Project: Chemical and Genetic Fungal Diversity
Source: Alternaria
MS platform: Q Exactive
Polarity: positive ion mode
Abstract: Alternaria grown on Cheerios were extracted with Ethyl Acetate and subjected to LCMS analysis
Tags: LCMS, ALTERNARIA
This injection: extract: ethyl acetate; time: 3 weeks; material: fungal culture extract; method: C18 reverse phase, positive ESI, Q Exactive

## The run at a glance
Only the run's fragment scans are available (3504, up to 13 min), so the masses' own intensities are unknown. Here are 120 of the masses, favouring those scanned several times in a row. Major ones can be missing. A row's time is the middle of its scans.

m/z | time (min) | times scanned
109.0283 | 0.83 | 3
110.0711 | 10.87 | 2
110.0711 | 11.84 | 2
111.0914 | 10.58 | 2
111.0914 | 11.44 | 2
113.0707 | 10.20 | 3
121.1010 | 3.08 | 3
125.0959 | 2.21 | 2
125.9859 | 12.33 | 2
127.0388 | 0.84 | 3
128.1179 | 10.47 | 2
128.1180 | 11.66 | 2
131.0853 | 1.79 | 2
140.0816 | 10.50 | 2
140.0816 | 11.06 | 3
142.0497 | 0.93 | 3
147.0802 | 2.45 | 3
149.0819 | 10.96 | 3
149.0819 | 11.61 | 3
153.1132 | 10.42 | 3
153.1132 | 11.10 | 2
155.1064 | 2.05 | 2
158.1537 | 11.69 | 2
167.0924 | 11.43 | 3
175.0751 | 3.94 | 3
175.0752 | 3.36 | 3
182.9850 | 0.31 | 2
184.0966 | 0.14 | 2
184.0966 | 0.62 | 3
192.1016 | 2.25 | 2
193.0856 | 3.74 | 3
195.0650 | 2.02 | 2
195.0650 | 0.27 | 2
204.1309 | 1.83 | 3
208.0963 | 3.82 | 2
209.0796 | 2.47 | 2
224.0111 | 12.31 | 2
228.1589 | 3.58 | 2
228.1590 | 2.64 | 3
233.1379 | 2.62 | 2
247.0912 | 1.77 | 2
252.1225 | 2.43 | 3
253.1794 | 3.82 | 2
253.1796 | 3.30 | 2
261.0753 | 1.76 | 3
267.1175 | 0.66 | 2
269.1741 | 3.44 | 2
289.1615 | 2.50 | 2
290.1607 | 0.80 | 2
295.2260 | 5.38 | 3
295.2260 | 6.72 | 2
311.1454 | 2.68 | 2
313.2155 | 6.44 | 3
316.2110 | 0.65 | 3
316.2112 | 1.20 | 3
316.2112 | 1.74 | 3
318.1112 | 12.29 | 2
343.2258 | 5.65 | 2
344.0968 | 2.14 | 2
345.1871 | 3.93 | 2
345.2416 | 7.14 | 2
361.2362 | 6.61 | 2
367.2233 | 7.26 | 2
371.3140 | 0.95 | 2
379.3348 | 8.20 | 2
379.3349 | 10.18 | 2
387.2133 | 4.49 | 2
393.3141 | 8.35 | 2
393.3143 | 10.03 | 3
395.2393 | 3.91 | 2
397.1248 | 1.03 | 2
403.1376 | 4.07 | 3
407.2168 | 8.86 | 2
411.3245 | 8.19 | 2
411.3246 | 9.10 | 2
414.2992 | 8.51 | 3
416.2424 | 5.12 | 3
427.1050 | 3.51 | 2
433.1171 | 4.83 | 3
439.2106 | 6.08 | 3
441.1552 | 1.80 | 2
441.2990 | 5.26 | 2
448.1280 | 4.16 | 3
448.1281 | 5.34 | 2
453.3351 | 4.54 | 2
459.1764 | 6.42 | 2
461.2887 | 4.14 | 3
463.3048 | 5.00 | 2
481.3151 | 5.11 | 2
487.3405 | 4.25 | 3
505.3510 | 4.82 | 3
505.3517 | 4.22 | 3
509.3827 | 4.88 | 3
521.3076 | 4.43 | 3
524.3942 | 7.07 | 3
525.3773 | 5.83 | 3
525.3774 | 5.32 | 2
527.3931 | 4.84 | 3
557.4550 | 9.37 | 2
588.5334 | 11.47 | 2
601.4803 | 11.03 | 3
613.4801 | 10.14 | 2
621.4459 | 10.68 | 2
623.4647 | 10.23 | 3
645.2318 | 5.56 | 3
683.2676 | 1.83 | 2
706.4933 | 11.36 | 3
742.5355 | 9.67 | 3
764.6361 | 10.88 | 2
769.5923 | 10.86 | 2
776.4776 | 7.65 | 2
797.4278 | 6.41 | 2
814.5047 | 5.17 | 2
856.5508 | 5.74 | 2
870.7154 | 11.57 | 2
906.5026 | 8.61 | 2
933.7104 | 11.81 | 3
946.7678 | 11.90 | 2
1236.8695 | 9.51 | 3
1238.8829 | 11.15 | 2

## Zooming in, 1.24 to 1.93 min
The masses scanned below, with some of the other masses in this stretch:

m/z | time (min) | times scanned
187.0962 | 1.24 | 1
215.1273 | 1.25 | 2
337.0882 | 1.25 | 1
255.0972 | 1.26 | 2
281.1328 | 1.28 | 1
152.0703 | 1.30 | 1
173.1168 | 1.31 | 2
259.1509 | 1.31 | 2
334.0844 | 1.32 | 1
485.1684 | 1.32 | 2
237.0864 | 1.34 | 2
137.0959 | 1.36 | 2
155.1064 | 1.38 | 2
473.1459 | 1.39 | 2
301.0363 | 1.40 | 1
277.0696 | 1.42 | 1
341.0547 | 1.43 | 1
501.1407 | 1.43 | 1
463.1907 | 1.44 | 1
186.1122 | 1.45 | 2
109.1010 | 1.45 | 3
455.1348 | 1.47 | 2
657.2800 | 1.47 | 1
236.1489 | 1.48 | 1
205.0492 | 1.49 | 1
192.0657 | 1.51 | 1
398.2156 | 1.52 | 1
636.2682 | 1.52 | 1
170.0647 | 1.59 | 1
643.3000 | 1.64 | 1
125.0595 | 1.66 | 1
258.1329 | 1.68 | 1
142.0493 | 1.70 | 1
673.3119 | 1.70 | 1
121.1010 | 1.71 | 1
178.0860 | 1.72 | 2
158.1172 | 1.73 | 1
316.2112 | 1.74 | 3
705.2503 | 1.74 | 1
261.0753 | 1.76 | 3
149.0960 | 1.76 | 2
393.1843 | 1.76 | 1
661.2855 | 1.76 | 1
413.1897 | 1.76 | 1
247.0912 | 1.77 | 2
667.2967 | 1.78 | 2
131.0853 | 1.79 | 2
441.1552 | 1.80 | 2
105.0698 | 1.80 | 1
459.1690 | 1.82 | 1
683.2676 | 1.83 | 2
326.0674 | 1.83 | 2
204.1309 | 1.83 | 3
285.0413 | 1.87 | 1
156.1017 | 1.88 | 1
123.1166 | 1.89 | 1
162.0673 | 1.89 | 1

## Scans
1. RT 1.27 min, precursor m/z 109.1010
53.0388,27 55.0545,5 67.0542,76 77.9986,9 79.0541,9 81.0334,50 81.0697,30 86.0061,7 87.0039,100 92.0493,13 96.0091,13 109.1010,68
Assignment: The ion is C8H13+.

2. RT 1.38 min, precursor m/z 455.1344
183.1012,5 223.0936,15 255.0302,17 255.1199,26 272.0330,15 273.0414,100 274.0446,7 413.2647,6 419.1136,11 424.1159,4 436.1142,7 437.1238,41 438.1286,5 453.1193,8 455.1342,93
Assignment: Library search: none. Formula: undetermined. Precursor loses H2O to 437.1238, 2 H2O to 419.1136.

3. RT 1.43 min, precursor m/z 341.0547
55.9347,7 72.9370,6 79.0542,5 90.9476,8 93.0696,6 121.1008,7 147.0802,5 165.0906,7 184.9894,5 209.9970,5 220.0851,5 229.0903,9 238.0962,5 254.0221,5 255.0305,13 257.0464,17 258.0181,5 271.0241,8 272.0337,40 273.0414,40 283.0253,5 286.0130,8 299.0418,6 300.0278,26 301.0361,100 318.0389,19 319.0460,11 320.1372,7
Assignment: Probably not a sample metabolite as such: iron adduct ion, FeC13H19NO6+.

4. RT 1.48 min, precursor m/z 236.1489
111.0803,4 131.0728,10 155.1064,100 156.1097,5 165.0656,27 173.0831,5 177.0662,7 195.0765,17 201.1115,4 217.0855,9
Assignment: C10H22NO5+; most likely C10H18O5 as [M+NH4]+. No structure assigned.
Ranked candidates for C10H18O5 [M+NH4]+: 2-Hydroxydecanedioic acid, O=C(O)CCCCCCCC(O)C(=O)O (0.15); other (0.85)
Assigned peaks: 201.1115 C10H17O4+ (H2O + NH3 lost); 155.1064 C9H15O2+; 111.0803 C7H11O+

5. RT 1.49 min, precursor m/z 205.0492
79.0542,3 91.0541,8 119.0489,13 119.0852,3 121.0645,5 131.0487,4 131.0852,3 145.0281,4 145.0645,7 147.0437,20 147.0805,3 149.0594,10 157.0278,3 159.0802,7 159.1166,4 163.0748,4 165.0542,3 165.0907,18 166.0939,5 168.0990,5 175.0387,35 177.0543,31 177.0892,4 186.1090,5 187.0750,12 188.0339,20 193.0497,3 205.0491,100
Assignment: The ion is C11H9O4+.
Assigned peaks: 205.0491 C11H9O4+ precursor; 177.0543 C10H9O3+ (CO lost); 175.0387 C10H7O3+ (CH2O lost); 149.0594 C9H9O2+ (C2O2 lost); 147.0437 C9H7O2+ (C2H2O2 lost); 145.0281 C9H5O2+ (C2H4O2 lost); 131.0487 C9H7O+ (C2H2O3 lost); 121.0645 C8H9O+ (C3O3 lost); 119.0489 C8H7O+ (C3H2O3 lost); 91.0541 C7H7+

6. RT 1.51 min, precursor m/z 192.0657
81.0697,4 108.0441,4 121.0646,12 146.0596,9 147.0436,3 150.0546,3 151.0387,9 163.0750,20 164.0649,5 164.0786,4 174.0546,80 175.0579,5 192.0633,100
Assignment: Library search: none. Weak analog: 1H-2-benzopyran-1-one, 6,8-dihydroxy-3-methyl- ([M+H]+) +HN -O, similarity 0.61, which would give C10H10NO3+. Candidate ion formulas, none certain: C10H10NO3+ 0.82. The first would be C10H9NO3 as [M+H]+. Under C10H10NO3+: fragment formulas: 174.0546 C10H8NO2+, 151.0387 C8H7O3+, 150.0546 C8H8NO2+, 147.0436 C9H7O2+, 146.0596 C9H8NO+, 121.0646 C8H9O+, 108.0441 C6H6NO+. Precursor loses H2O to 174.0546, CH2O2 to 146.0596.

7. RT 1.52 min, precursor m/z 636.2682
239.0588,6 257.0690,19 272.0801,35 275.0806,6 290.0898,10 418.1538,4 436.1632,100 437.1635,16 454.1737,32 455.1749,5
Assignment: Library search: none. Formula: undetermined.

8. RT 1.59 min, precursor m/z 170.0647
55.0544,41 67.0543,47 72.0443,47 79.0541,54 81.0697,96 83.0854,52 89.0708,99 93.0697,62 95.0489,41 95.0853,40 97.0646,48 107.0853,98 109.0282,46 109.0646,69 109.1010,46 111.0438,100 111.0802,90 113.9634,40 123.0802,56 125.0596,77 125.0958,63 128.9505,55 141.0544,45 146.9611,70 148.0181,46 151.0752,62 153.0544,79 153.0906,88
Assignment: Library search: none. Formula: undetermined. Small ions: 123.0802 C8H11O+, 111.0802 C7H11O+, 109.0646 C7H9O+, 107.0853 C8H11+, 97.0646 C6H9O+, 95.0853 C7H11+, 95.0489 C6H7O+, 93.0697 C7H9+, 83.0854 C6H11+, 81.0697 C6H9+, 79.0541 C6H7+, 72.0443 C3H6NO+, 67.0543 C5H7+, 55.0544 C4H7+.

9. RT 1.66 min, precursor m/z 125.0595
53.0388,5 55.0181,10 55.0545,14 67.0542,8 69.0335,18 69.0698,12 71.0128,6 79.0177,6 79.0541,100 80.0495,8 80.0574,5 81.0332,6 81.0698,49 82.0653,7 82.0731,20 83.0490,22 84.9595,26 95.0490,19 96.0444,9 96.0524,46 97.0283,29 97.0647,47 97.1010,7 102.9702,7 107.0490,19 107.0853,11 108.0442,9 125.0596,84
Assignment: The ion is C7H9O2+.
Assigned peaks: 125.0596 C7H9O2+ precursor; 107.0490 C7H7O+ (H2O lost); 97.0647 C6H9O+ (CO lost); 97.0283 C5H5O2+ (C2H4 lost); 95.0490 C6H7O+ (CH2O lost); 83.0490 C5H7O+ (C2H2O lost); 81.0698 C6H9+ (CO2 lost); 81.0332 C5H5O+ (C2H4O lost); 79.0541 C6H7+ (CH2O2 lost); 79.0177 C5H3O+ (C2H6O lost); 71.0128 C3H3O2+ (C4H6 lost); 69.0698 C5H9+ (C2O2 lost); 69.0335 C4H5O+ (C3H4O lost); 67.0542 C5H7+ (C2H2O2 lost); 55.0545 C4H7+ (C3H2O2 lost); 55.0181 C3H3O+ (C4H6O lost); 53.0388 C4H5+ (C3H4O2 lost)

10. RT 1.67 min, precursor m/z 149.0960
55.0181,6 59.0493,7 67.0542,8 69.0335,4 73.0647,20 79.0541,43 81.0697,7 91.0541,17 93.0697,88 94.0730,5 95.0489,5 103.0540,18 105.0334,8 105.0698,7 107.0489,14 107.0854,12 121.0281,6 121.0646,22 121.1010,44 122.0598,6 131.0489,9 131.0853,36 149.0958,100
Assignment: The ion is C10H13O+.
Assigned peaks: 149.0958 C10H13O+ precursor; 131.0853 C10H11+ (H2O lost); 121.0646 C8H9O+ (C2H4 lost); 107.0854 C8H11+ (C2H2O lost); 107.0489 C7H7O+ (C3H6 lost); 105.0698 C8H9+ (C2H4O lost); 105.0334 C7H5O+ (C3H8 lost); 103.0540 C8H7+ (C2H6O lost); 95.0489 C6H7O+ (C4H6 lost); 93.0697 C7H9+ (C3H4O lost); 91.0541 C7H7+ (C3H6O lost); 81.0697 C6H9+ (C4H4O lost); 79.0541 C6H7+ (C4H6O lost); 73.0647 C4H9O+ (C6H4 lost); 69.0335 C4H5O+ (C6H8 lost); 67.0542 C5H7+ (C5H6O lost); 59.0493 C3H7O+ (C7H6 lost); 55.0181 C3H3O+ (C7H10 lost)

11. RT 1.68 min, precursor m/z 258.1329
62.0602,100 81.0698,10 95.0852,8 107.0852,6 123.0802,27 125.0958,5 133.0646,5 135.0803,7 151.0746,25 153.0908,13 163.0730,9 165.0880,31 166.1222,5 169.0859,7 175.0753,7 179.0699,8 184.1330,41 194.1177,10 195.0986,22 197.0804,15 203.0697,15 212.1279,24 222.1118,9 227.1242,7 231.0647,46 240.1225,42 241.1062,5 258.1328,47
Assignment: The ion is C12H20NO5+.
Assigned peaks: 258.1328 C12H20NO5+ precursor; 241.1062 C12H17O5+ (NH3 lost); 240.1225 C12H18NO4+ (H2O lost); 222.1118 C12H16NO3+ (2 H2O lost); 212.1279 C11H18NO3+ (CH2O2 lost); 197.0804 C10H13O4+ (C2H7NO lost); 194.1177 C11H16NO2+ (CH2O2 + H2O lost); 184.1330 C10H18NO2+ (C2H2O3 lost); 179.0699 C10H11O3+; 175.0753 C11H11O2+; 169.0859 C9H13O3+ (C3H7NO2 lost); 166.1222 C10H16NO+ (C2H4O4 lost); 153.0908 C9H13O2+; 151.0746 C9H11O2+; 135.0803 C9H11O+; 133.0646 C9H9O+; 125.0958 C8H13O+; 123.0802 C8H11O+; 107.0852 C8H11+; 95.0852 C7H11+; 81.0698 C6H9+; 62.0602 C2H8NO+

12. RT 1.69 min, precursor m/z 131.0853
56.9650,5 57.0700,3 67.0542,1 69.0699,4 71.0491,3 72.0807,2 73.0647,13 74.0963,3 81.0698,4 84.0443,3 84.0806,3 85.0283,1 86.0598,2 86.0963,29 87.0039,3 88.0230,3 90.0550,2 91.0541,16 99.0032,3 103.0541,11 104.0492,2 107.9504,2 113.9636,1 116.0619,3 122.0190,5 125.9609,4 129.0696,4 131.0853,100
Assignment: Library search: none. Formula: undetermined. Precursor loses C2H4 to 103.0541. Small ions: 129.0696 C10H9+, 103.0541 C8H7+, 91.0541 C7H7+, 57.0700 C4H9+. Commonly read as 91.0541 (benzyl or tropylium), though other structures fit.

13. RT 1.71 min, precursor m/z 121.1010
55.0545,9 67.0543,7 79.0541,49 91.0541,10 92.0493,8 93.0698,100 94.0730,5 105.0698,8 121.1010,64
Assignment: The ion is C9H13+.
Assigned peaks: 105.0698 C8H9+ (CH4 lost); 93.0698 C7H9+ (C2H4 lost); 91.0541 C7H7+ (C2H6 lost); 79.0541 C6H7+ (C3H6 lost); 67.0543 C5H7+ (C4H6 lost); 55.0545 C4H7+ (C5H6 lost)

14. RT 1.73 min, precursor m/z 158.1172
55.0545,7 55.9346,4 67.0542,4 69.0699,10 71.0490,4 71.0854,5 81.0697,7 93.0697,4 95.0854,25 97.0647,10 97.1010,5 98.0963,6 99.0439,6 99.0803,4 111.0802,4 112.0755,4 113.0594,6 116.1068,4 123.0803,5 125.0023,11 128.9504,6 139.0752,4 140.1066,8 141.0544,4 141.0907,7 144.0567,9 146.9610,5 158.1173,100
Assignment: The ion is C8H16NO2+.
Assigned peaks: 158.1173 C8H16NO2+ precursor; 141.0907 C8H13O2+ (NH3 lost); 123.0803 C8H11O+ (H2O + NH3 lost); 113.0594 C6H9O2+ (C2H7N lost); 111.0802 C7H11O+ (CH5NO lost); 99.0803 C6H11O+ (C2H5NO lost); 99.0439 C5H7O2+ (C3H9N lost); 97.1010 C7H13+ (CH3NO2 lost); 97.0647 C6H9O+ (C2H7NO lost); 95.0854 C7H11+ (CH5NO2 lost); 93.0697 C7H9+; 81.0697 C6H9+ (C2H7NO2 lost); 71.0854 C5H11+ (C3H5NO2 lost); 71.0490 C4H7O+ (C4H9NO lost); 69.0699 C5H9+ (C3H7NO2 lost); 67.0542 C5H7+ (C3H9NO2 lost); 55.0545 C4H7+

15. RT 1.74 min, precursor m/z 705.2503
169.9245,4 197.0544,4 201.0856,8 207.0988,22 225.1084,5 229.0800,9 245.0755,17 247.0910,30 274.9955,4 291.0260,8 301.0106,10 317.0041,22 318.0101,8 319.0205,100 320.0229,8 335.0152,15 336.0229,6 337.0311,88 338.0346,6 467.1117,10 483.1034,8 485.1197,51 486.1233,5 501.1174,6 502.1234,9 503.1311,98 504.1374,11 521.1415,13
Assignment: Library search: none. Formula: undetermined.

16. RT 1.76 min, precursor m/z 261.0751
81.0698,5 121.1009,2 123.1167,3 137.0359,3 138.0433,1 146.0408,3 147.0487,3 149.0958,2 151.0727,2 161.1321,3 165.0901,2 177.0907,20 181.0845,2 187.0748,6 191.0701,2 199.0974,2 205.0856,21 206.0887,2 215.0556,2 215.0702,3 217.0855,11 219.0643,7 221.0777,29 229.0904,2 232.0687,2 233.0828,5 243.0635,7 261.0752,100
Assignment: The ion is C14H13O5+. A better scan would help confirm this.
Ranked candidates for C14H12O5 [M+H]+: COc1cc(O)c2c(=O)oc3c(c2c1)C(=O)CC3C (0.05); 1-deoxyrubralactone, COc1cc(O)c2c(=O)oc3c(c2c1)C(C)CC3=O (0.05); 6-hydroxy-2,3,8-trimethyl-4-oxochromene-5,7-dicarbaldehyde, Cc1oc2c(C)c(C=O)c(O)c(C=O)c2c(=O)c1C (0.04); other (0.86)
Assigned peaks: 261.0752 C14H13O5+ precursor; 219.0643 C12H11O4+ (C2H2O lost); 217.0855 C13H13O3+ (CO2 lost); 215.0702 C13H11O3+ (CH2O2 lost); 205.0856 C12H13O3+ (C2O2 lost); 191.0701 C11H11O3+ (C3H2O2 lost); 187.0748 C12H11O2+ (C2H2O3 lost); 177.0907 C11H13O2+ (C3O3 lost); 81.0698 C6H9+

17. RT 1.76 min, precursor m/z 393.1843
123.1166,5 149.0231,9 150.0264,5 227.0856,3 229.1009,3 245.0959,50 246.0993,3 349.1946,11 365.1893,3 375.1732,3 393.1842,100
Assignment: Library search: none. Candidate ion formulas, none certain: C20H29N2O4S+ 0.14. Precursor loses CO2 to 349.1946. Small ions: 123.1166 C9H15+.

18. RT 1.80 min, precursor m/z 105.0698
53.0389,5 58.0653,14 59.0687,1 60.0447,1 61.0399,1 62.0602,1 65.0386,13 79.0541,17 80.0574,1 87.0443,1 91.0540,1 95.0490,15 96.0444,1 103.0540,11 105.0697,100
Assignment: The ion is C8H9+.

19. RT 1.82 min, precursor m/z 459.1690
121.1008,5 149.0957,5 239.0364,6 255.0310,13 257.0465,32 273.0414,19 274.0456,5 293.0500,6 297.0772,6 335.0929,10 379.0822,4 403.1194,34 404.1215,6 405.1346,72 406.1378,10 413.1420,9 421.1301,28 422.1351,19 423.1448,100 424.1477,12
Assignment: Level 4: C20H20F2N8O3 | [M+H]+.
Assigned peaks: 423.1448 C20H18FN7O3+•; 403.1194 C17H15F2N7O3+•; 335.0929 C18H12FN4O2+; 273.0414 C12H6FN4O3+; 257.0465 C12H6FN4O2+; 149.0957 C10H13O+

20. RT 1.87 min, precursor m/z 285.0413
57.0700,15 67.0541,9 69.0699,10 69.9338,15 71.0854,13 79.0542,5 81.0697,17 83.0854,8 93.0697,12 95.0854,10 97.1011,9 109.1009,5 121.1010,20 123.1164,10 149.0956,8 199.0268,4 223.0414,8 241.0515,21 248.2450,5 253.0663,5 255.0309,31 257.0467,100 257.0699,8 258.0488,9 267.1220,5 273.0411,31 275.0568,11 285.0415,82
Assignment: Probably not a sample metabolite as such: iron adduct ion, FeC11H17O5+.

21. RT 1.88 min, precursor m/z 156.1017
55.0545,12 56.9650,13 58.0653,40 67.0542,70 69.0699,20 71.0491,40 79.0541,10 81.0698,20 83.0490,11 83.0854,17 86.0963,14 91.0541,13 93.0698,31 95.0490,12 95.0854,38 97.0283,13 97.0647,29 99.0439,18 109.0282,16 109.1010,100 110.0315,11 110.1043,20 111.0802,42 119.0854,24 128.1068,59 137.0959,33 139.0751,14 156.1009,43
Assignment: The ion is C8H14NO2+.
Assigned peaks: 156.1009 C8H14NO2+ precursor; 139.0751 C8H11O2+ (NH3 lost); 111.0802 C7H11O+ (CH3NO lost); 99.0439 C5H7O2+ (C3H7N lost); 97.0647 C6H9O+ (C2H5NO lost); 97.0283 C5H5O2+ (C3H9N lost); 95.0854 C7H11+ (CH3NO2 lost); 95.0490 C6H7O+ (C2H7NO lost); 93.0698 C7H9+ (CH5NO2 lost); 91.0541 C7H7+; 83.0854 C6H11+ (C2H3NO2 lost); 83.0490 C5H7O+ (C3H7NO lost); 81.0698 C6H9+ (C2H5NO2 lost); 79.0541 C6H7+ (C2H7NO2 lost); 71.0491 C4H7O+ (C4H7NO lost); 69.0699 C5H9+ (C3H5NO2 lost); 67.0542 C5H7+ (C3H7NO2 lost); 55.0545 C4H7+

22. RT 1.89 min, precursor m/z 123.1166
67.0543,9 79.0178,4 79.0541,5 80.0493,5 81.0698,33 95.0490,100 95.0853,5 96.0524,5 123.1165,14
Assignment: The ion is C9H15+.

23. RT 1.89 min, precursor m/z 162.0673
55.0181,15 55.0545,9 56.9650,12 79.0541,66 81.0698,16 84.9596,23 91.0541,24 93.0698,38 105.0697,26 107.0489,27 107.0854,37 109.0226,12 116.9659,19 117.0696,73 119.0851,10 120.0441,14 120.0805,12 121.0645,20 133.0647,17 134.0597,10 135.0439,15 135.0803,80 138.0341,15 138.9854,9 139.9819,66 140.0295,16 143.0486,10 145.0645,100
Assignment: Ion formula probably C7H13ClNO+. May be an in-source fragment.

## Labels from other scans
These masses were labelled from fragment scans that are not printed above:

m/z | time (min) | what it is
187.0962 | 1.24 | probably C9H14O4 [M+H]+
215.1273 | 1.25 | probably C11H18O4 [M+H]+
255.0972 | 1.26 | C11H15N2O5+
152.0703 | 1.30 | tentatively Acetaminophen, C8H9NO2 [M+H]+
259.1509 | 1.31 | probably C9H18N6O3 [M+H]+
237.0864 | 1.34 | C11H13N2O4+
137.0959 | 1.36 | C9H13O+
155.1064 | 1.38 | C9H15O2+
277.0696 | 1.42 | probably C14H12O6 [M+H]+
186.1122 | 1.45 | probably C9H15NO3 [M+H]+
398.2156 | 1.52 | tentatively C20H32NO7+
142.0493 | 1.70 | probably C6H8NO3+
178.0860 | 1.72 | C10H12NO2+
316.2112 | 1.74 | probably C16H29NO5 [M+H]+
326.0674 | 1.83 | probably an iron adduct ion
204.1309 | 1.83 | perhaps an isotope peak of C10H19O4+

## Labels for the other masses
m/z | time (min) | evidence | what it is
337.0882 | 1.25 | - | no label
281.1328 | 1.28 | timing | probably [M+Na]+ of the molecule that gives 259.1509 (C9H18N6O3)
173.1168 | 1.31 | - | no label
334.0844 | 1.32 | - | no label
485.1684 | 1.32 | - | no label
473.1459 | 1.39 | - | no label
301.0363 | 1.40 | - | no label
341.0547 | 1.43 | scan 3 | probably an iron adduct ion
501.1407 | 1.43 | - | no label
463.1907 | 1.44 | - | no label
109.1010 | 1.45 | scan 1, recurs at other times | probably C8H13+ (perhaps background, or a peak's tail)
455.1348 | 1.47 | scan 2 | no label
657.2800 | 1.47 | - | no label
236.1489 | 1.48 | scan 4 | probably C10H18O5 [M+NH4]+
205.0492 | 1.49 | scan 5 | C11H9O4+
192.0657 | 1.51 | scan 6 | no label
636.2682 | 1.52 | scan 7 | no label
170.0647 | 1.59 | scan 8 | no label
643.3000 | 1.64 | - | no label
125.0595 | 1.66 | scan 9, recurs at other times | C7H9O2+ (perhaps background, or a peak's tail)
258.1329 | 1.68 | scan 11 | C12H20NO5+
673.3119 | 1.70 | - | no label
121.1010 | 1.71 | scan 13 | C9H13+
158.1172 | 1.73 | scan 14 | C8H16NO2+
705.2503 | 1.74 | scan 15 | no label
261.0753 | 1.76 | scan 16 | probably C14H13O5+
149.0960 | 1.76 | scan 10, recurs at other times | C10H13O+ (perhaps background, or a peak's tail)
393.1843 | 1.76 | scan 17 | no label
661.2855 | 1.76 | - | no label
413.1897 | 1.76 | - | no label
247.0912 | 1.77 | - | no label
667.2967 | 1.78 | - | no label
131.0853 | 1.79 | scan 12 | no label
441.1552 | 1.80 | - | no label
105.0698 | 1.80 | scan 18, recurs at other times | probably C8H9+ (perhaps background, or a peak's tail)
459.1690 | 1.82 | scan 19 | probably C20H20F2N8O3 [M+H]+
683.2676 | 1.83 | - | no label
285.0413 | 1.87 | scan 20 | probably an iron adduct ion
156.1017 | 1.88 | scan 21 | C8H14NO2+
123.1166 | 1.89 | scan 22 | probably C9H15+
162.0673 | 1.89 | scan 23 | tentatively C7H13ClNO+

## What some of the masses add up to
- At 1.31 min, 2 masses probably come from one molecule, C9H18N6O3: 259.1509 [M+H]+ and 281.1328 [M+Na]+.